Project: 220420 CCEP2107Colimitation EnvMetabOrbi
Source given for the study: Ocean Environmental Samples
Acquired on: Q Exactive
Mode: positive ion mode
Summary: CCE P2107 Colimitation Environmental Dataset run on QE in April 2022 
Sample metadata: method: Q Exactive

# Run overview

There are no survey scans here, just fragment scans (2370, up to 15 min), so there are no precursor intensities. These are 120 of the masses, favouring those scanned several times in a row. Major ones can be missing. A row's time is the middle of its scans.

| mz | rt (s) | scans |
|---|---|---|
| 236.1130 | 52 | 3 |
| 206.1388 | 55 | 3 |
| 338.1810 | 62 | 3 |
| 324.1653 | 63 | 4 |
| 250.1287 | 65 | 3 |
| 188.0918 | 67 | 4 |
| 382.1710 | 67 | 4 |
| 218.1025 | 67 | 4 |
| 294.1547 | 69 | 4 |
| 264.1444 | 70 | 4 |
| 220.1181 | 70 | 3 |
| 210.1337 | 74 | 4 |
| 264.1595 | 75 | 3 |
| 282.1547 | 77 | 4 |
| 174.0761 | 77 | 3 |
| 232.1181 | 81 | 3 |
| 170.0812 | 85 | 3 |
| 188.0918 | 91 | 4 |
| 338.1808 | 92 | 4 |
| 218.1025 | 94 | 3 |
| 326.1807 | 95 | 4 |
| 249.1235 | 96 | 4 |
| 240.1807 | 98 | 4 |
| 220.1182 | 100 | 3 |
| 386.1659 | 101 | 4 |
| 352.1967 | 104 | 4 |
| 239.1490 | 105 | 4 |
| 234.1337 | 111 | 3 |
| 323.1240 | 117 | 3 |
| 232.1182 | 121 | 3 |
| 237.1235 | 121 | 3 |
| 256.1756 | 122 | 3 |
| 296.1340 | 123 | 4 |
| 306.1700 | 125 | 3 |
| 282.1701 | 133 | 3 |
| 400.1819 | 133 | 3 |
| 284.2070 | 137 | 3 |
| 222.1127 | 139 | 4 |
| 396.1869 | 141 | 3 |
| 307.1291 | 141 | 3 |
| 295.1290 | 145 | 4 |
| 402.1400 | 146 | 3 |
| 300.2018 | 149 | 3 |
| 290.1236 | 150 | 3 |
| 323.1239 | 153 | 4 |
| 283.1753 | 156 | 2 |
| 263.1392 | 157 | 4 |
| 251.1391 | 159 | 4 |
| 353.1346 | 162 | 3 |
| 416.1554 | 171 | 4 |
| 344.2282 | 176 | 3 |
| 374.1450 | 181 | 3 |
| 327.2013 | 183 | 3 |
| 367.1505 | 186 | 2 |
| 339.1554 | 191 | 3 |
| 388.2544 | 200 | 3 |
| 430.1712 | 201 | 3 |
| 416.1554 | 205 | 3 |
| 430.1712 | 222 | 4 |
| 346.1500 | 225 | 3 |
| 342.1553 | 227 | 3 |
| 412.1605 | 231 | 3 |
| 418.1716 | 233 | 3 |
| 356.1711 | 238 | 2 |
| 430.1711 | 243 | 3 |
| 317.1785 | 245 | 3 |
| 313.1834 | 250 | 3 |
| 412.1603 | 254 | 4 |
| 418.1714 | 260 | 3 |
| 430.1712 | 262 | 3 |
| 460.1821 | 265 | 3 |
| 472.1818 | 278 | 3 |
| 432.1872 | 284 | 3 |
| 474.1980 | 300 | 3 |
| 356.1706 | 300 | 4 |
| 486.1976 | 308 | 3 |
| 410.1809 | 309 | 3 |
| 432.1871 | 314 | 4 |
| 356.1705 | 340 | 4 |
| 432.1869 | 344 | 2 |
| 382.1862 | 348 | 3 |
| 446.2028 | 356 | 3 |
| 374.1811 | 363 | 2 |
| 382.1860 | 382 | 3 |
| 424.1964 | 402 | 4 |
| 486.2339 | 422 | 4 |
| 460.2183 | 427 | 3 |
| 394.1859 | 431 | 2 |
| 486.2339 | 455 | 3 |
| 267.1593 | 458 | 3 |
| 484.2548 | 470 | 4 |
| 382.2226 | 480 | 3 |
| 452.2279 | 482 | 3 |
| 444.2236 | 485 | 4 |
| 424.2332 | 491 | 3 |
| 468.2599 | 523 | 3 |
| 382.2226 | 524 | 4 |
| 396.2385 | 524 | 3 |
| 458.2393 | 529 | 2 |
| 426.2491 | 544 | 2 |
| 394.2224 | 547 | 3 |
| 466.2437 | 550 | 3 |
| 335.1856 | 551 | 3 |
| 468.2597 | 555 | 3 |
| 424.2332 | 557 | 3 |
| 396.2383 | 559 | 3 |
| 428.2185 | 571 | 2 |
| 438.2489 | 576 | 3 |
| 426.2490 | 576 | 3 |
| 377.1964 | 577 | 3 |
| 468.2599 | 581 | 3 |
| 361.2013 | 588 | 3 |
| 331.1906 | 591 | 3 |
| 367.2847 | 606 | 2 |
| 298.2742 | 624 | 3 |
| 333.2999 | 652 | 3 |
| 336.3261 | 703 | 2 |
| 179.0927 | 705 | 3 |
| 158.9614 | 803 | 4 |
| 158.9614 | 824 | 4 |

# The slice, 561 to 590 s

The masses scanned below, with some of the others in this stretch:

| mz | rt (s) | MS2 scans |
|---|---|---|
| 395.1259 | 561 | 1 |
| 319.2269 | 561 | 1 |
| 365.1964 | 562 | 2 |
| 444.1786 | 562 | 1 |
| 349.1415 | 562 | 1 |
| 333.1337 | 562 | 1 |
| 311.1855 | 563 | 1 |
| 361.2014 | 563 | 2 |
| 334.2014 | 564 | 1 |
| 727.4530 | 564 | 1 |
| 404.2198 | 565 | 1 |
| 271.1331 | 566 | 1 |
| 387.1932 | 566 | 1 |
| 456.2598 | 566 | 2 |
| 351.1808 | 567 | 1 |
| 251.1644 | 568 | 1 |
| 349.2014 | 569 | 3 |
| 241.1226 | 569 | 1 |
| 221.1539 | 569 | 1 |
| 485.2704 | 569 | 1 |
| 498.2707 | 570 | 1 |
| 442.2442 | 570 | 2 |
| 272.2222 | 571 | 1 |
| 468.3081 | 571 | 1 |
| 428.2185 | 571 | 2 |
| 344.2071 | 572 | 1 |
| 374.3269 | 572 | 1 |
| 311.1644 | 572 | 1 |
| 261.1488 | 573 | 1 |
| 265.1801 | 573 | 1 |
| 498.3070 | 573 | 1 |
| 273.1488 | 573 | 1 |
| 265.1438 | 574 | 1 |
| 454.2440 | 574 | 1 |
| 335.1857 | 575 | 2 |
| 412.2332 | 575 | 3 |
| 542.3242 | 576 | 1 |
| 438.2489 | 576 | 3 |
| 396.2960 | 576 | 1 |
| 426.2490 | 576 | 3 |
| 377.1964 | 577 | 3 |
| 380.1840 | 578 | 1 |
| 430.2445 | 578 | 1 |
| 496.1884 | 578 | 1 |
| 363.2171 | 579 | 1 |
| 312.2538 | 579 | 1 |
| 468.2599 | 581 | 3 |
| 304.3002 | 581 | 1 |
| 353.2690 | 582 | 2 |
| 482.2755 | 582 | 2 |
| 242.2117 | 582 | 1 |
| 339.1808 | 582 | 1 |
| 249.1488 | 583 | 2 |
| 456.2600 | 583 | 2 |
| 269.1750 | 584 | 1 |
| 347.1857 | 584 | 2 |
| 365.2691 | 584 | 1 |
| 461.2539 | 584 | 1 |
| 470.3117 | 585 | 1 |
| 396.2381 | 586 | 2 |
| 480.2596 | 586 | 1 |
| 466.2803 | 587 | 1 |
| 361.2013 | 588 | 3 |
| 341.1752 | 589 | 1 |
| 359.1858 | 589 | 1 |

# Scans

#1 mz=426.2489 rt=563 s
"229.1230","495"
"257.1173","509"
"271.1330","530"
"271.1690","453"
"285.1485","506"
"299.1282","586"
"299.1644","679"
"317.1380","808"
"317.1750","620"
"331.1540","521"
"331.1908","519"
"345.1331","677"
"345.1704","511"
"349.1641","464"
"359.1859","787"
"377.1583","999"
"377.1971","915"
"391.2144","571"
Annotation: C22H36NO7+; most likely C22H32O7 as [M+NH4]+. No structure assigned. (p = 0.96).
Assigned peaks:
229.1230 C15H17O2+
299.1644 C19H23O3+
317.1750 C19H25O4+
331.1540 C19H23O5+
331.1908 C20H27O4+
345.1704 C20H25O5+
349.1641 C19H25O6+
359.1859 C21H27O5+
377.1971 C21H29O6+

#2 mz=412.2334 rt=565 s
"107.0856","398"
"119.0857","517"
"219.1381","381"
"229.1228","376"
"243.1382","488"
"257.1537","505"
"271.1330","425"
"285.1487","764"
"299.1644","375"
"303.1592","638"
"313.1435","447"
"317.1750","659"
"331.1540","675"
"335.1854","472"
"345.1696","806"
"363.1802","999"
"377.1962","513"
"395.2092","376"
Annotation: C21H34NO7+; most likely C21H30O7 as [M+NH4]+. No structure assigned. (p = 0.95).
Assigned peaks:
107.0856 C8H11+
119.0857 C9H11+
219.1381 C14H19O2+
285.1487 C18H21O3+
299.1644 C19H23O3+
303.1592 C18H23O4+
313.1435 C19H21O4+
317.1750 C19H25O4+
331.1540 C19H23O5+
335.1854 C19H27O5+ (C2H7NO2 lost)
345.1696 C20H25O5+
363.1802 C20H27O6+
377.1962 C21H29O6+ (H2O + NH3 lost)

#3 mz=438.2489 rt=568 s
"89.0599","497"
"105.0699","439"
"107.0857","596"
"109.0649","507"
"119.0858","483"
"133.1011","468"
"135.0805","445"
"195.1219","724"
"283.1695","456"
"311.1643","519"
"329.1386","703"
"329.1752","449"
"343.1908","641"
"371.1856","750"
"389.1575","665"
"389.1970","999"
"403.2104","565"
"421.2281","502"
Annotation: C23H36NO7+; most likely C23H32O7 as [M+NH4]+. No structure assigned. (p = 0.98).
Assigned peaks:
89.0599 C4H9O2+
105.0699 C8H9+
107.0857 C8H11+
109.0649 C7H9O+
119.0858 C9H11+
133.1011 C10H13+
135.0805 C9H11O+
311.1643 C20H23O3+
329.1752 C20H25O4+
343.1908 C21H27O4+
371.1856 C22H27O5+
389.1970 C22H29O6+

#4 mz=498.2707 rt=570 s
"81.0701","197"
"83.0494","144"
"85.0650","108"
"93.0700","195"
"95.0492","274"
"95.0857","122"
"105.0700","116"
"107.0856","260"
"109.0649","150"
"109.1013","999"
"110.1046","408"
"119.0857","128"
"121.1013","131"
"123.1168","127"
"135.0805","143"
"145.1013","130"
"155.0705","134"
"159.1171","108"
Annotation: Best ion formula, uncertain: C25H40NO9+. (p = 0.56).
Assigned peaks:
81.0701 C6H9+
83.0494 C5H7O+
85.0650 C5H9O+
93.0700 C7H9+
95.0492 C6H7O+
95.0857 C7H11+
105.0700 C8H9+
107.0856 C8H11+
109.0649 C7H9O+
109.1013 C8H13+
119.0857 C9H11+
121.1013 C9H13+
123.1168 C9H15+
135.0805 C9H11O+
145.1013 C11H13+
155.0705 C8H11O3+
159.1171 C12H15+

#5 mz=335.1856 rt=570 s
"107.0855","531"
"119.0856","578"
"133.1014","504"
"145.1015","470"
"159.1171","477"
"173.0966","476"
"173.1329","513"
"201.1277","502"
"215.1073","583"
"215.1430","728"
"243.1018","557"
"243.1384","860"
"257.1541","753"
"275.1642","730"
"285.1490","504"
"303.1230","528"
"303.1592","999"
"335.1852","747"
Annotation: Ion formula C19H27O5+; adduct and structure open. (p = 1.00).
Assigned peaks:
107.0855 C8H11+
119.0856 C9H11+
133.1014 C10H13+
145.1015 C11H13+
159.1171 C12H15+
173.0966 C12H13O+
173.1329 C13H17+
201.1277 C14H17O+
215.1073 C14H15O2+
215.1430 C15H19O+
243.1384 C16H19O2+ (C3H8O3 lost)
257.1541 C17H21O2+ (C2H6O3 lost)
275.1642 C17H23O3+ (C2H4O2 lost)
285.1490 C18H21O3+
303.1592 C18H23O4+ (CH4O lost)
335.1852 precursor

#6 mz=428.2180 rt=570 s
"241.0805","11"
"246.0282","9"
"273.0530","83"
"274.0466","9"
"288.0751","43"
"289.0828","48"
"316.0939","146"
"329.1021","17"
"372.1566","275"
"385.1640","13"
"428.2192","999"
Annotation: Best ion formula, uncertain: C23H30N3O5+. Another ion of the same compound would help confirm this. (p = 0.77).
Assigned peaks:
288.0751 C14H12N2O5+•
289.0828 C14H13N2O5+
316.0939 C15H14N3O5+
372.1566 C19H22N3O5+ (C4H8 lost)
428.2192 precursor

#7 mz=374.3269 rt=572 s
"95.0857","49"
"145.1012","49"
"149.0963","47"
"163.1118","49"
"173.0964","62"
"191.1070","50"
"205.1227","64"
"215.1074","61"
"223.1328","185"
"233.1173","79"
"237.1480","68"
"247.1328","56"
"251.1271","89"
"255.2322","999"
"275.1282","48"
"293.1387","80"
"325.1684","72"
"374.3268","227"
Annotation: Best ion formula, uncertain: C21H44NO4+. (p = 0.54).
Assigned peaks:
95.0857 C7H11+
145.1012 C11H13+
149.0963 C10H13O+
163.1118 C11H15O+
255.2322 C16H31O2+
374.3268 precursor

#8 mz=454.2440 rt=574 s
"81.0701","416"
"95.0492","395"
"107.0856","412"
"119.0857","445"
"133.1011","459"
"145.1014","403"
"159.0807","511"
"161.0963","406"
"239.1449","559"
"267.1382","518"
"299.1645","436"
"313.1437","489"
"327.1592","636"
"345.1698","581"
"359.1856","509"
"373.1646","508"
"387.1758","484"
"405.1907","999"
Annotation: Ion formula C23H36NO8+; adduct and structure open. (p = 1.00).
Assigned peaks:
81.0701 C6H9+
95.0492 C6H7O+
107.0856 C8H11+
119.0857 C9H11+
133.1011 C10H13+
145.1014 C11H13+
159.0807 C11H11O+
161.0963 C11H13O+
327.1592 C20H23O4+
345.1698 C20H25O5+
359.1856 C21H27O5+
373.1646 C21H25O6+
405.1907 C22H29O7+

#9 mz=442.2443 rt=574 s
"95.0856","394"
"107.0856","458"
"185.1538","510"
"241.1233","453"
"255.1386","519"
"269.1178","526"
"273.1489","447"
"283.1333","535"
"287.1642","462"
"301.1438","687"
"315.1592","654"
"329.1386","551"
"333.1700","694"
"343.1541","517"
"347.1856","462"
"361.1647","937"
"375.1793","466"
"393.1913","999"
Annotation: C22H36NO8+; most likely C22H32O8 as [M+NH4]+. No structure assigned. (p = 0.94).
Assigned peaks:
95.0856 C7H11+
107.0856 C8H11+
185.1538 C11H21O2+
241.1233 C16H17O2+
315.1592 C19H23O4+
329.1386 C19H21O5+
333.1700 C19H25O5+
343.1541 C20H23O5+
347.1856 C20H27O5+
361.1647 C20H25O6+
393.1913 C21H29O7+

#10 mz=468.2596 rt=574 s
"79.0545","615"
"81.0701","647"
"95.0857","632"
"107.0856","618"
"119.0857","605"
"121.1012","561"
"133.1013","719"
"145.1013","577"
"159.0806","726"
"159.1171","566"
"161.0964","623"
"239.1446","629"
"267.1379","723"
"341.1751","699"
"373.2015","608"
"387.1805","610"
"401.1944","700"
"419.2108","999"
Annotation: C24H38NO8+; most likely C24H34O8 as [M+NH4]+. No structure assigned. (p = 0.98).
Assigned peaks:
79.0545 C6H7+
81.0701 C6H9+
95.0857 C7H11+
107.0856 C8H11+
119.0857 C9H11+
121.1012 C9H13+
133.1013 C10H13+
145.1013 C11H13+
159.0806 C11H11O+
159.1171 C12H15+
161.0964 C11H13O+
341.1751 C21H25O4+
373.2015 C22H29O5+
387.1805 C22H27O6+

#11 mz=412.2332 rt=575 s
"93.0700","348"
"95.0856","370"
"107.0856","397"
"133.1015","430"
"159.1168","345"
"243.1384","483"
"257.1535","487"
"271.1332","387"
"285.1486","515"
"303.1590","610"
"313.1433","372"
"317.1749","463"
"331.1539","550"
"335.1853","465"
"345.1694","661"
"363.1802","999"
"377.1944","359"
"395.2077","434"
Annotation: C21H34NO7+; most likely C21H30O7 as [M+NH4]+. No structure assigned. (p = 0.97).
Assigned peaks:
93.0700 C7H9+
95.0856 C7H11+
107.0856 C8H11+
133.1015 C10H13+
159.1168 C12H15+
285.1486 C18H21O3+
303.1590 C18H23O4+
313.1433 C19H21O4+
317.1749 C19H25O4+
331.1539 C19H23O5+
335.1853 C19H27O5+ (C2H7NO2 lost)
345.1694 C20H25O5+
363.1802 C20H27O6+
395.2077 C21H31O7+ (NH3 lost)

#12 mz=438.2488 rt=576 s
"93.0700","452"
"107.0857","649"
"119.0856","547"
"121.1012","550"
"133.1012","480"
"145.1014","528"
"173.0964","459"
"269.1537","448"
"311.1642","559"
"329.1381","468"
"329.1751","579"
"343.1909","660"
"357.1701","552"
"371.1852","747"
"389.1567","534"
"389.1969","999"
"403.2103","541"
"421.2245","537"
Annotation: C23H36NO7+; most likely C23H32O7 as [M+NH4]+. No structure assigned. (p = 0.98).
Assigned peaks:
93.0700 C7H9+
107.0857 C8H11+
119.0856 C9H11+
121.1012 C9H13+
133.1012 C10H13+
145.1014 C11H13+
173.0964 C12H13O+
311.1642 C20H23O3+
329.1751 C20H25O4+
343.1909 C21H27O4+
357.1701 C21H25O5+
371.1852 C22H27O5+
389.1969 C22H29O6+

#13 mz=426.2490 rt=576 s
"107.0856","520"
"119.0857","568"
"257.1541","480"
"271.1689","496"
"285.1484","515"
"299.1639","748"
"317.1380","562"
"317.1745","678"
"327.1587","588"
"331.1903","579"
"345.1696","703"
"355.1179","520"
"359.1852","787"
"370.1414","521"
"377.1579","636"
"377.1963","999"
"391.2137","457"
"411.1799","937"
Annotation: Best ion formula, uncertain: C22H36NO7+. (p = 0.81).
Assigned peaks:
107.0856 C8H11+
119.0857 C9H11+
299.1639 C19H23O3+
317.1745 C19H25O4+
327.1587 C20H23O4+
331.1903 C20H27O4+
345.1696 C20H25O5+
359.1852 C21H27O5+
377.1963 C21H29O6+
Possible structures for C22H32O7 [M+NH4]+ (probability):
Nigakilactone F, COC1=CC(C)C2CC3OC(=O)CC4C(C)(O)C(OC)C(O)C(C2(C)C1=O)C34C 0.13
none of these 0.87

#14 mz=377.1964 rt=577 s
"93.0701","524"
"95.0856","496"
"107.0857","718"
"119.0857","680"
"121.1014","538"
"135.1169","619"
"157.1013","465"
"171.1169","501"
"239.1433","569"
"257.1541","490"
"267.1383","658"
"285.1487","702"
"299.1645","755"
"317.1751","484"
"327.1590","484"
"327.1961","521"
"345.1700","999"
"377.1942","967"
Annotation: Ion formula C21H29O6+; adduct and structure open. (p = 0.99).
Assigned peaks:
93.0701 C7H9+
95.0856 C7H11+
107.0857 C8H11+
119.0857 C9H11+
121.1014 C9H13+
135.1169 C10H15+
157.1013 C12H13+
171.1169 C13H15+
239.1433 C17H19O+
257.1541 C17H21O2+
267.1383 C18H19O2+
285.1487 C18H21O3+ (C3H8O3 lost)
299.1645 C19H23O3+ (C2H6O3 lost)
317.1751 C19H25O4+ (C2H4O2 lost)
327.1590 C20H23O4+
345.1700 C20H25O5+ (CH4O lost)
377.1942 precursor

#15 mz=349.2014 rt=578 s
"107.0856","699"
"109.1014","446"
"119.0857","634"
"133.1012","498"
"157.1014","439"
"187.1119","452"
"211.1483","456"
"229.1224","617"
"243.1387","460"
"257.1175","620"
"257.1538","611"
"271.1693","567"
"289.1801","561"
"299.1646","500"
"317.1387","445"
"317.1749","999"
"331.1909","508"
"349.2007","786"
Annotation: Ion formula C20H29O5+; adduct and structure open. (p = 1.00).
Assigned peaks:
107.0856 C8H11+
109.1014 C8H13+
119.0857 C9H11+
133.1012 C10H13+
157.1014 C12H13+
187.1119 C13H15O+
211.1483 C16H19+
229.1224 C15H17O2+
243.1387 C16H19O2+
257.1538 C17H21O2+ (C3H8O3 lost)
271.1693 C18H23O2+ (C2H6O3 lost)
289.1801 C18H25O3+ (C2H4O2 lost)
299.1646 C19H23O3+
317.1749 C19H25O4+ (CH4O lost)
331.1909 C20H27O4+ (H2O lost)
349.2007 precursor

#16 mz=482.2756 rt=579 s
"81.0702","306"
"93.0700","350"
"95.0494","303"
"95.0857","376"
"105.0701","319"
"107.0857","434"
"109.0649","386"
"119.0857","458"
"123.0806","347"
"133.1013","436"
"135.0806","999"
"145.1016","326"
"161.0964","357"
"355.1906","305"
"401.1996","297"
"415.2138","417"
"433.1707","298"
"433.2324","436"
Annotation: C25H40NO8+; most likely C25H36O8 as [M+NH4]+. No structure assigned. (p = 0.98).
Assigned peaks:
81.0702 C6H9+
93.0700 C7H9+
95.0494 C6H7O+
95.0857 C7H11+
105.0701 C8H9+
107.0857 C8H11+
109.0649 C7H9O+
119.0857 C9H11+
123.0806 C8H11O+
133.1013 C10H13+
135.0806 C9H11O+
145.1016 C11H13+
161.0964 C11H13O+
355.1906 C22H27O4+

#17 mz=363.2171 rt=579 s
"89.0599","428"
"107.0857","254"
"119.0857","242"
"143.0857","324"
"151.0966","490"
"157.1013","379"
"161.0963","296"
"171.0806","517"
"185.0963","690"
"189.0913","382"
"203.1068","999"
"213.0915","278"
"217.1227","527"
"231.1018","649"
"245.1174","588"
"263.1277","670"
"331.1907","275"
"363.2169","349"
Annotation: Ion formula C21H31O5+; adduct and structure open. (p = 1.00).
Assigned peaks:
107.0857 C8H11+
119.0857 C9H11+
143.0857 C11H11+
151.0966 C6H15O4+
157.1013 C12H13+
161.0963 C11H13O+
171.0806 C12H11O+
185.0963 C13H13O+
189.0913 C12H13O2+
203.1068 C13H15O2+
217.1227 C14H17O2+
231.1018 C14H15O3+
245.1174 C15H17O3+
263.1277 C15H19O4+
331.1907 C20H27O4+ (CH4O lost)
363.2169 precursor

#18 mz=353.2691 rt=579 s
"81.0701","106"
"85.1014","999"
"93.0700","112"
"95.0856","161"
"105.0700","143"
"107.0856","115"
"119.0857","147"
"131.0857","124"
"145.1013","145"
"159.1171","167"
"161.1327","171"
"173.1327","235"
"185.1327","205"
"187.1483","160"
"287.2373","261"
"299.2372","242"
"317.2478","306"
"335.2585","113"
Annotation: C21H37O4+; most likely C21H36O4 as [M+H]+. No structure assigned. (p = 0.87).
Assigned peaks:
81.0701 C6H9+
85.1014 C6H13+
93.0700 C7H9+
95.0856 C7H11+
105.0700 C8H9+
107.0856 C8H11+
119.0857 C9H11+
131.0857 C10H11+
145.1013 C11H13+
159.1171 C12H15+
161.1327 C12H17+
173.1327 C13H17+
185.1327 C14H17+
187.1483 C14H19+
287.2373 C20H31O+
299.2372 C21H31O+ (3 H2O lost)
317.2478 C21H33O2+ (2 H2O lost)
335.2585 C21H35O3+ (H2O lost)

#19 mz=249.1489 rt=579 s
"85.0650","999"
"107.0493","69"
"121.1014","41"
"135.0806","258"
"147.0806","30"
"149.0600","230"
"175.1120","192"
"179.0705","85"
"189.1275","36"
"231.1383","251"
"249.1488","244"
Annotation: Ion formula C15H21O3+; adduct and structure open. (p = 1.00).
Assigned peaks:
85.0650 C5H9O+
107.0493 C7H7O+
121.1014 C9H13+
135.0806 C9H11O+
149.0600 C9H9O2+
175.1120 C12H15O+ (C3H6O2 lost)
179.0705 C10H11O3+ (C5H10 lost)
231.1383 C15H19O2+ (H2O lost)
249.1488 precursor

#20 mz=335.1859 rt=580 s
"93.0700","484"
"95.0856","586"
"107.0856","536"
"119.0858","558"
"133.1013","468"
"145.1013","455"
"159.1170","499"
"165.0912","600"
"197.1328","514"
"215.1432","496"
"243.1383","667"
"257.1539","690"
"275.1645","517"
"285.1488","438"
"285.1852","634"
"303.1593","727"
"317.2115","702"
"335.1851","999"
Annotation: Ion formula C19H27O5+; adduct and structure open. (p = 1.00).
Assigned peaks:
93.0700 C7H9+
95.0856 C7H11+
107.0856 C8H11+
119.0858 C9H11+
133.1013 C10H13+
145.1013 C11H13+
159.1170 C12H15+
165.0912 C10H13O2+
197.1328 C15H17+
215.1432 C15H19O+
243.1383 C16H19O2+ (C3H8O3 lost)
257.1539 C17H21O2+ (C2H6O3 lost)
275.1645 C17H23O3+ (C2H4O2 lost)
285.1488 C18H21O3+
303.1593 C18H23O4+ (CH4O lost)
335.1851 precursor

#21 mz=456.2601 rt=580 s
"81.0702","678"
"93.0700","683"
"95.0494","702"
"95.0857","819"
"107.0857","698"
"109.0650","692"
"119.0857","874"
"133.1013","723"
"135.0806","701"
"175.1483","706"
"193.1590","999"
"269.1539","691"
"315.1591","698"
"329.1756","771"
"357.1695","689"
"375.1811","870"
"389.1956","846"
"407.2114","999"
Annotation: C23H38NO8+; most likely C23H34O8 as [M+NH4]+. No structure assigned. (p = 0.97).
Assigned peaks:
81.0702 C6H9+
93.0700 C7H9+
95.0494 C6H7O+
95.0857 C7H11+
107.0857 C8H11+
109.0650 C7H9O+
119.0857 C9H11+
133.1013 C10H13+
135.0806 C9H11O+
175.1483 C13H19+
193.1590 C13H21O+
329.1756 C20H25O4+
357.1695 C21H25O5+
375.1811 C21H27O6+
389.1956 C22H29O6+

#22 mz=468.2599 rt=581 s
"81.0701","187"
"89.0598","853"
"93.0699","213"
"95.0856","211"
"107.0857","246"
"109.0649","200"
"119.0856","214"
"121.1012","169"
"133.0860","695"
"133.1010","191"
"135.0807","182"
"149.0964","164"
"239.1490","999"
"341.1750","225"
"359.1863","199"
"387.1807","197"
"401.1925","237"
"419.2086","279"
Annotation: C24H38NO8+; most likely C24H34O8 as [M+NH4]+. No structure assigned. (p = 0.97).
Assigned peaks:
81.0701 C6H9+
89.0598 C4H9O2+
93.0699 C7H9+
95.0856 C7H11+
107.0857 C8H11+
109.0649 C7H9O+
119.0856 C9H11+
121.1012 C9H13+
133.0860 C6H13O3+
133.1010 C10H13+
135.0807 C9H11O+
149.0964 C10H13O+
239.1490 C10H23O6+
341.1750 C21H25O4+
359.1863 C21H27O5+
387.1807 C22H27O6+

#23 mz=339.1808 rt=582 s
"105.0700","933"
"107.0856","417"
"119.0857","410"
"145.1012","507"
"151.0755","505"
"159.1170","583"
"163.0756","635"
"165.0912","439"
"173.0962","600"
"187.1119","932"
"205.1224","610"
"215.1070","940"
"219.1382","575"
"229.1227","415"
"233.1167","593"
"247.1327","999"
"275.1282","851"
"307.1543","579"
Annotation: C18H27O6+; most likely C18H26O6 as [M+H]+. No structure assigned. (p = 0.86).
Assigned peaks:
105.0700 C8H9+
107.0856 C8H11+
119.0857 C9H11+
145.1012 C11H13+
151.0755 C9H11O2+
159.1170 C12H15+
163.0756 C10H11O2+
165.0912 C10H13O2+
173.0962 C12H13O+
187.1119 C13H15O+
205.1224 C13H17O2+
219.1382 C14H19O2+
229.1227 C15H17O2+
233.1167 C14H17O3+
247.1327 C15H19O3+ (C3H8O3 lost)
275.1282 C16H19O4+
307.1543 C17H23O5+ (CH4O lost)

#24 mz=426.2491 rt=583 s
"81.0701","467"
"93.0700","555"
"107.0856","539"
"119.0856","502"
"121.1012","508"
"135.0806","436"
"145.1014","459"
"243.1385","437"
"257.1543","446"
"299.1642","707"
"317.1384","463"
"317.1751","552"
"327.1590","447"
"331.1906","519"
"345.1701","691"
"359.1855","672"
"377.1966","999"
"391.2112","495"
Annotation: C22H36NO7+; most likely C22H32O7 as [M+NH4]+. No structure assigned. (p = 0.98).
Assigned peaks:
81.0701 C6H9+
93.0700 C7H9+
107.0856 C8H11+
119.0856 C9H11+
121.1012 C9H13+
135.0806 C9H11O+
145.1014 C11H13+
299.1642 C19H23O3+
317.1751 C19H25O4+
327.1590 C20H23O4+
331.1906 C20H27O4+
345.1701 C20H25O5+
359.1855 C21H27O5+
377.1966 C21H29O6+
391.2112 C22H31O6+ (H2O + NH3 lost)

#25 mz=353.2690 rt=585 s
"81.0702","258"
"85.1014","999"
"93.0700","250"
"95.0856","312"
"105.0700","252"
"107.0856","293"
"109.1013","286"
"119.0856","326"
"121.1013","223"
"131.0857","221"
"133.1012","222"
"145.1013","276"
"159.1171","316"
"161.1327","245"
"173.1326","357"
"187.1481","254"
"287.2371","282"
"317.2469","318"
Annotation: C21H37O4+; most likely C21H36O4 as [M+H]+. No structure assigned. (p = 0.89).
Assigned peaks:
81.0702 C6H9+
85.1014 C6H13+
93.0700 C7H9+
95.0856 C7H11+
105.0700 C8H9+
107.0856 C8H11+
109.1013 C8H13+
119.0856 C9H11+
121.1013 C9H13+
131.0857 C10H11+
133.1012 C10H13+
145.1013 C11H13+
159.1171 C12H15+
161.1327 C12H17+
173.1326 C13H17+
187.1481 C14H19+
287.2371 C20H31O+
317.2469 C21H33O2+ (2 H2O lost)

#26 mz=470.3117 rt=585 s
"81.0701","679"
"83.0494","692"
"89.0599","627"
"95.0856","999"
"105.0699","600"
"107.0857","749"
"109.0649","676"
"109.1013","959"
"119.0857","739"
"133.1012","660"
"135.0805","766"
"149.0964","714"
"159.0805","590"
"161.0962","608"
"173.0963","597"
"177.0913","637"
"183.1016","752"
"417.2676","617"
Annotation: C25H44NO7+; most likely C25H40O7 as [M+NH4]+. No structure assigned. (p = 0.87).
Assigned peaks:
81.0701 C6H9+
83.0494 C5H7O+
95.0856 C7H11+
105.0699 C8H9+
107.0857 C8H11+
109.0649 C7H9O+
109.1013 C8H13+
119.0857 C9H11+
133.1012 C10H13+
135.0805 C9H11O+
149.0964 C10H13O+
159.0805 C11H11O+
161.0962 C11H13O+
173.0963 C12H13O+
177.0913 C11H13O2+
183.1016 C10H15O3+

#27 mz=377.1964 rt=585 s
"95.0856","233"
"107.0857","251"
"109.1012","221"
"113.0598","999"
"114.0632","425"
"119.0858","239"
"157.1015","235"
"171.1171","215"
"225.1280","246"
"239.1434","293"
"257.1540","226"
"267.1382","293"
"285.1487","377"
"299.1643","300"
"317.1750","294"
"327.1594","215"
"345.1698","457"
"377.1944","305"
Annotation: Ion formula C21H29O6+; adduct and structure open. (p = 0.99).
Assigned peaks:
95.0856 C7H11+
107.0857 C8H11+
109.1012 C8H13+
113.0598 C6H9O2+
119.0858 C9H11+
157.1015 C12H13+
171.1171 C13H15+
225.1280 C16H17O+
239.1434 C17H19O+
257.1540 C17H21O2+
267.1382 C18H19O2+
285.1487 C18H21O3+ (C3H8O3 lost)
299.1643 C19H23O3+ (C2H6O3 lost)
317.1750 C19H25O4+ (C2H4O2 lost)
327.1594 C20H23O4+
345.1698 C20H25O5+ (CH4O lost)
377.1944 precursor

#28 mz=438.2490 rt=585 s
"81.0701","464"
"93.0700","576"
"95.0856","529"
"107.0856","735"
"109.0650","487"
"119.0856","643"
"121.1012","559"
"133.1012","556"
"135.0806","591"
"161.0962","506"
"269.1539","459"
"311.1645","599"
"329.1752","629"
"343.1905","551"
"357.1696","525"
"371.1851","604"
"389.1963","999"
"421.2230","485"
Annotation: C23H36NO7+; most likely C23H32O7 as [M+NH4]+. No structure assigned. (p = 0.97).
Assigned peaks:
81.0701 C6H9+
93.0700 C7H9+
95.0856 C7H11+
107.0856 C8H11+
109.0650 C7H9O+
119.0856 C9H11+
121.1012 C9H13+
133.1012 C10H13+
135.0806 C9H11O+
161.0962 C11H13O+
311.1645 C20H23O3+
329.1752 C20H25O4+
343.1905 C21H27O4+
357.1696 C21H25O5+
371.1851 C22H27O5+
389.1963 C22H29O6+
421.2230 C23H33O7+ (NH3 lost)

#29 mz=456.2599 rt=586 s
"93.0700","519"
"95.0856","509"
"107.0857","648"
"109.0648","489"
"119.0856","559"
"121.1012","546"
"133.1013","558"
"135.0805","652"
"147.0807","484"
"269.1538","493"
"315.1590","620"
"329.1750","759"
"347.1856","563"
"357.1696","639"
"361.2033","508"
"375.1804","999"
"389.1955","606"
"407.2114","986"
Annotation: C23H38NO8+; most likely C23H34O8 as [M+NH4]+. No structure assigned. (p = 0.95).
Assigned peaks:
93.0700 C7H9+
95.0856 C7H11+
107.0857 C8H11+
109.0648 C7H9O+
119.0856 C9H11+
121.1012 C9H13+
133.1013 C10H13+
135.0805 C9H11O+
147.0807 C10H11O+
329.1750 C20H25O4+
347.1856 C20H27O5+
357.1696 C21H25O5+
375.1804 C21H27O6+
389.1955 C22H29O6+

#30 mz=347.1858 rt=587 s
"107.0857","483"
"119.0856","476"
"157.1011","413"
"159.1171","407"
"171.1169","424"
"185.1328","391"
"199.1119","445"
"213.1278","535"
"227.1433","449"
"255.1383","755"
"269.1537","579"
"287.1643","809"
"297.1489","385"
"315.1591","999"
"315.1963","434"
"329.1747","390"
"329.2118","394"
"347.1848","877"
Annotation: Ion formula C20H27O5+; adduct and structure open. (p = 1.00).
Assigned peaks:
107.0857 C8H11+
119.0856 C9H11+
157.1011 C12H13+
159.1171 C12H15+
171.1169 C13H15+
185.1328 C14H17+
199.1119 C14H15O+
213.1278 C15H17O+
227.1433 C16H19O+
255.1383 C17H19O2+ (C3H8O3 lost)
269.1537 C18H21O2+ (C2H6O3 lost)
287.1643 C18H23O3+ (C2H4O2 lost)
297.1489 C19H21O3+
315.1591 C19H23O4+ (CH4O lost)
329.1747 C20H25O4+ (H2O lost)
347.1848 precursor

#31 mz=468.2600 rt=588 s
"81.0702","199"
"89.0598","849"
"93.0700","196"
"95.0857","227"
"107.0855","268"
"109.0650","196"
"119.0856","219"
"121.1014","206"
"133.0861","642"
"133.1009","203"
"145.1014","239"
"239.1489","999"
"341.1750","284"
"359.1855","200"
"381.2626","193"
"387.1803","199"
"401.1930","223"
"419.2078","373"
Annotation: C24H38NO8+; most likely C24H34O8 as [M+NH4]+. No structure assigned. (p = 0.97).
Assigned peaks:
81.0702 C6H9+
89.0598 C4H9O2+
93.0700 C7H9+
95.0857 C7H11+
107.0855 C8H11+
109.0650 C7H9O+
119.0856 C9H11+
121.1014 C9H13+
133.0861 C6H13O3+
133.1009 C10H13+
145.1014 C11H13+
239.1489 C10H23O6+
341.1750 C21H25O4+
359.1855 C21H27O5+
387.1803 C22H27O6+
419.2078 C23H31O7+

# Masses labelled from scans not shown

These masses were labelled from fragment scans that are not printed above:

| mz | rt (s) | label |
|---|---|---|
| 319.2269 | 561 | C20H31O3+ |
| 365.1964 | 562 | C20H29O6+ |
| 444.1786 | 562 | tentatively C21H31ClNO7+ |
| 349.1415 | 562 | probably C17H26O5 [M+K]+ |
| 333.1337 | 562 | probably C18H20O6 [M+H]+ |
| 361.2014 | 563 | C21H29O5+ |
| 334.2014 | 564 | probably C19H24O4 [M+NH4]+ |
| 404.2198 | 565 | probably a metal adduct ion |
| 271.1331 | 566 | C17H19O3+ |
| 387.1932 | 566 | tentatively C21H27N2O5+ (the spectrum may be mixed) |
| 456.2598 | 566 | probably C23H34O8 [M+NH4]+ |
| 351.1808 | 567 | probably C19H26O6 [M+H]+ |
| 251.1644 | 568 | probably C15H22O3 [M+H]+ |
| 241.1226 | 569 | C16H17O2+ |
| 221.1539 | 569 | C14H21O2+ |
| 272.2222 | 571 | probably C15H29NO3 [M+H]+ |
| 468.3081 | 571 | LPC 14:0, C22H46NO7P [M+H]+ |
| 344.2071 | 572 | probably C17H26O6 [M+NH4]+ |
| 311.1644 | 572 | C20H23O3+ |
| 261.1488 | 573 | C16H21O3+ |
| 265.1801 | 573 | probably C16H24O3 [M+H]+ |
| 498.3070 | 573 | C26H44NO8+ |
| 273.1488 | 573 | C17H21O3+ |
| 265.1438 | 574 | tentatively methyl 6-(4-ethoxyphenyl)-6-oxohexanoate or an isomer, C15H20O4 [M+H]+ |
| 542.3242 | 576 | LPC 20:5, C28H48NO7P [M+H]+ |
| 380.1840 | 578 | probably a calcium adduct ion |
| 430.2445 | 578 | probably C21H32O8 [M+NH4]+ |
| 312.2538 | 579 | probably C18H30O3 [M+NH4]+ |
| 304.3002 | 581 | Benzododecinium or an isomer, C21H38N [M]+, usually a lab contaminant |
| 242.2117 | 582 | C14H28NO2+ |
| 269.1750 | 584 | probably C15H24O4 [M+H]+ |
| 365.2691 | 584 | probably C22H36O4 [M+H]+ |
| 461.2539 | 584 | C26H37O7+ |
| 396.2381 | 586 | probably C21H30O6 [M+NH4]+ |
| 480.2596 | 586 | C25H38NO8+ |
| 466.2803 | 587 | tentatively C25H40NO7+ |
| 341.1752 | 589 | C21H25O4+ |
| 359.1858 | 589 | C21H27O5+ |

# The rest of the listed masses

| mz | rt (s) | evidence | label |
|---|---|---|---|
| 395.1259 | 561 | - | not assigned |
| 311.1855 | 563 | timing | probably [M+H]+ of the molecule that gives 349.1415 (C17H26O5) |
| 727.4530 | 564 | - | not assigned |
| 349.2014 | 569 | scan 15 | C20H29O5+ |
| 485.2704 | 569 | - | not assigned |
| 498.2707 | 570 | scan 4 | tentatively C25H40NO9+ |
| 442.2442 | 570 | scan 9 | probably C22H32O8 [M+NH4]+ |
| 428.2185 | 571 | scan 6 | tentatively C23H30N3O5+ |
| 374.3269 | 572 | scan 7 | tentatively C21H44NO4+ |
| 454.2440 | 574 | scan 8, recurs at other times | C23H36NO8+ (perhaps background, or a peak's tail) |
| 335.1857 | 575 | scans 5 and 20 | C19H27O5+ |
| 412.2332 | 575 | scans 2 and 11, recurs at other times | probably C21H30O7 [M+NH4]+ (perhaps background, or a peak's tail) |
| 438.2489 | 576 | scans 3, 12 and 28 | probably C23H32O7 [M+NH4]+ |
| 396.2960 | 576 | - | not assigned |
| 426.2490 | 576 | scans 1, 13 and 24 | probably C22H32O7 [M+NH4]+ |
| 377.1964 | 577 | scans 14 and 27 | C21H29O6+ |
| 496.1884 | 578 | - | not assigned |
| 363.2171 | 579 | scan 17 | C21H31O5+ |
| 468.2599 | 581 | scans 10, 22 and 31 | probably C24H34O8 [M+NH4]+ |
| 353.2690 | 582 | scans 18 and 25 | probably C21H36O4 [M+H]+ |
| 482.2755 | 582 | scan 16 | probably C25H36O8 [M+NH4]+ |
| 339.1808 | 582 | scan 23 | probably C18H26O6 [M+H]+ |
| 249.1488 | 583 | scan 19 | C15H21O3+ |
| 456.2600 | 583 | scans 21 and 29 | probably C23H34O8 [M+NH4]+ |
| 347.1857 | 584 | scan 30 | C20H27O5+ |
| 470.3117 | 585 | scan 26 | probably C25H40O7 [M+NH4]+ |
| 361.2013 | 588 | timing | probably [M+H-H2O]+ of the molecule that gives 396.2381 (C21H30O6) |

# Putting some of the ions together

- At 562 s, 2 masses probably come from one molecule, C17H26O5: 349.1415 [M+K]+ and 311.1855 [M+H]+.
- At 586 s, 2 masses probably come from one molecule, C21H30O6: 396.2381 [M+NH4]+ and 361.2013 [M+H-H2O]+.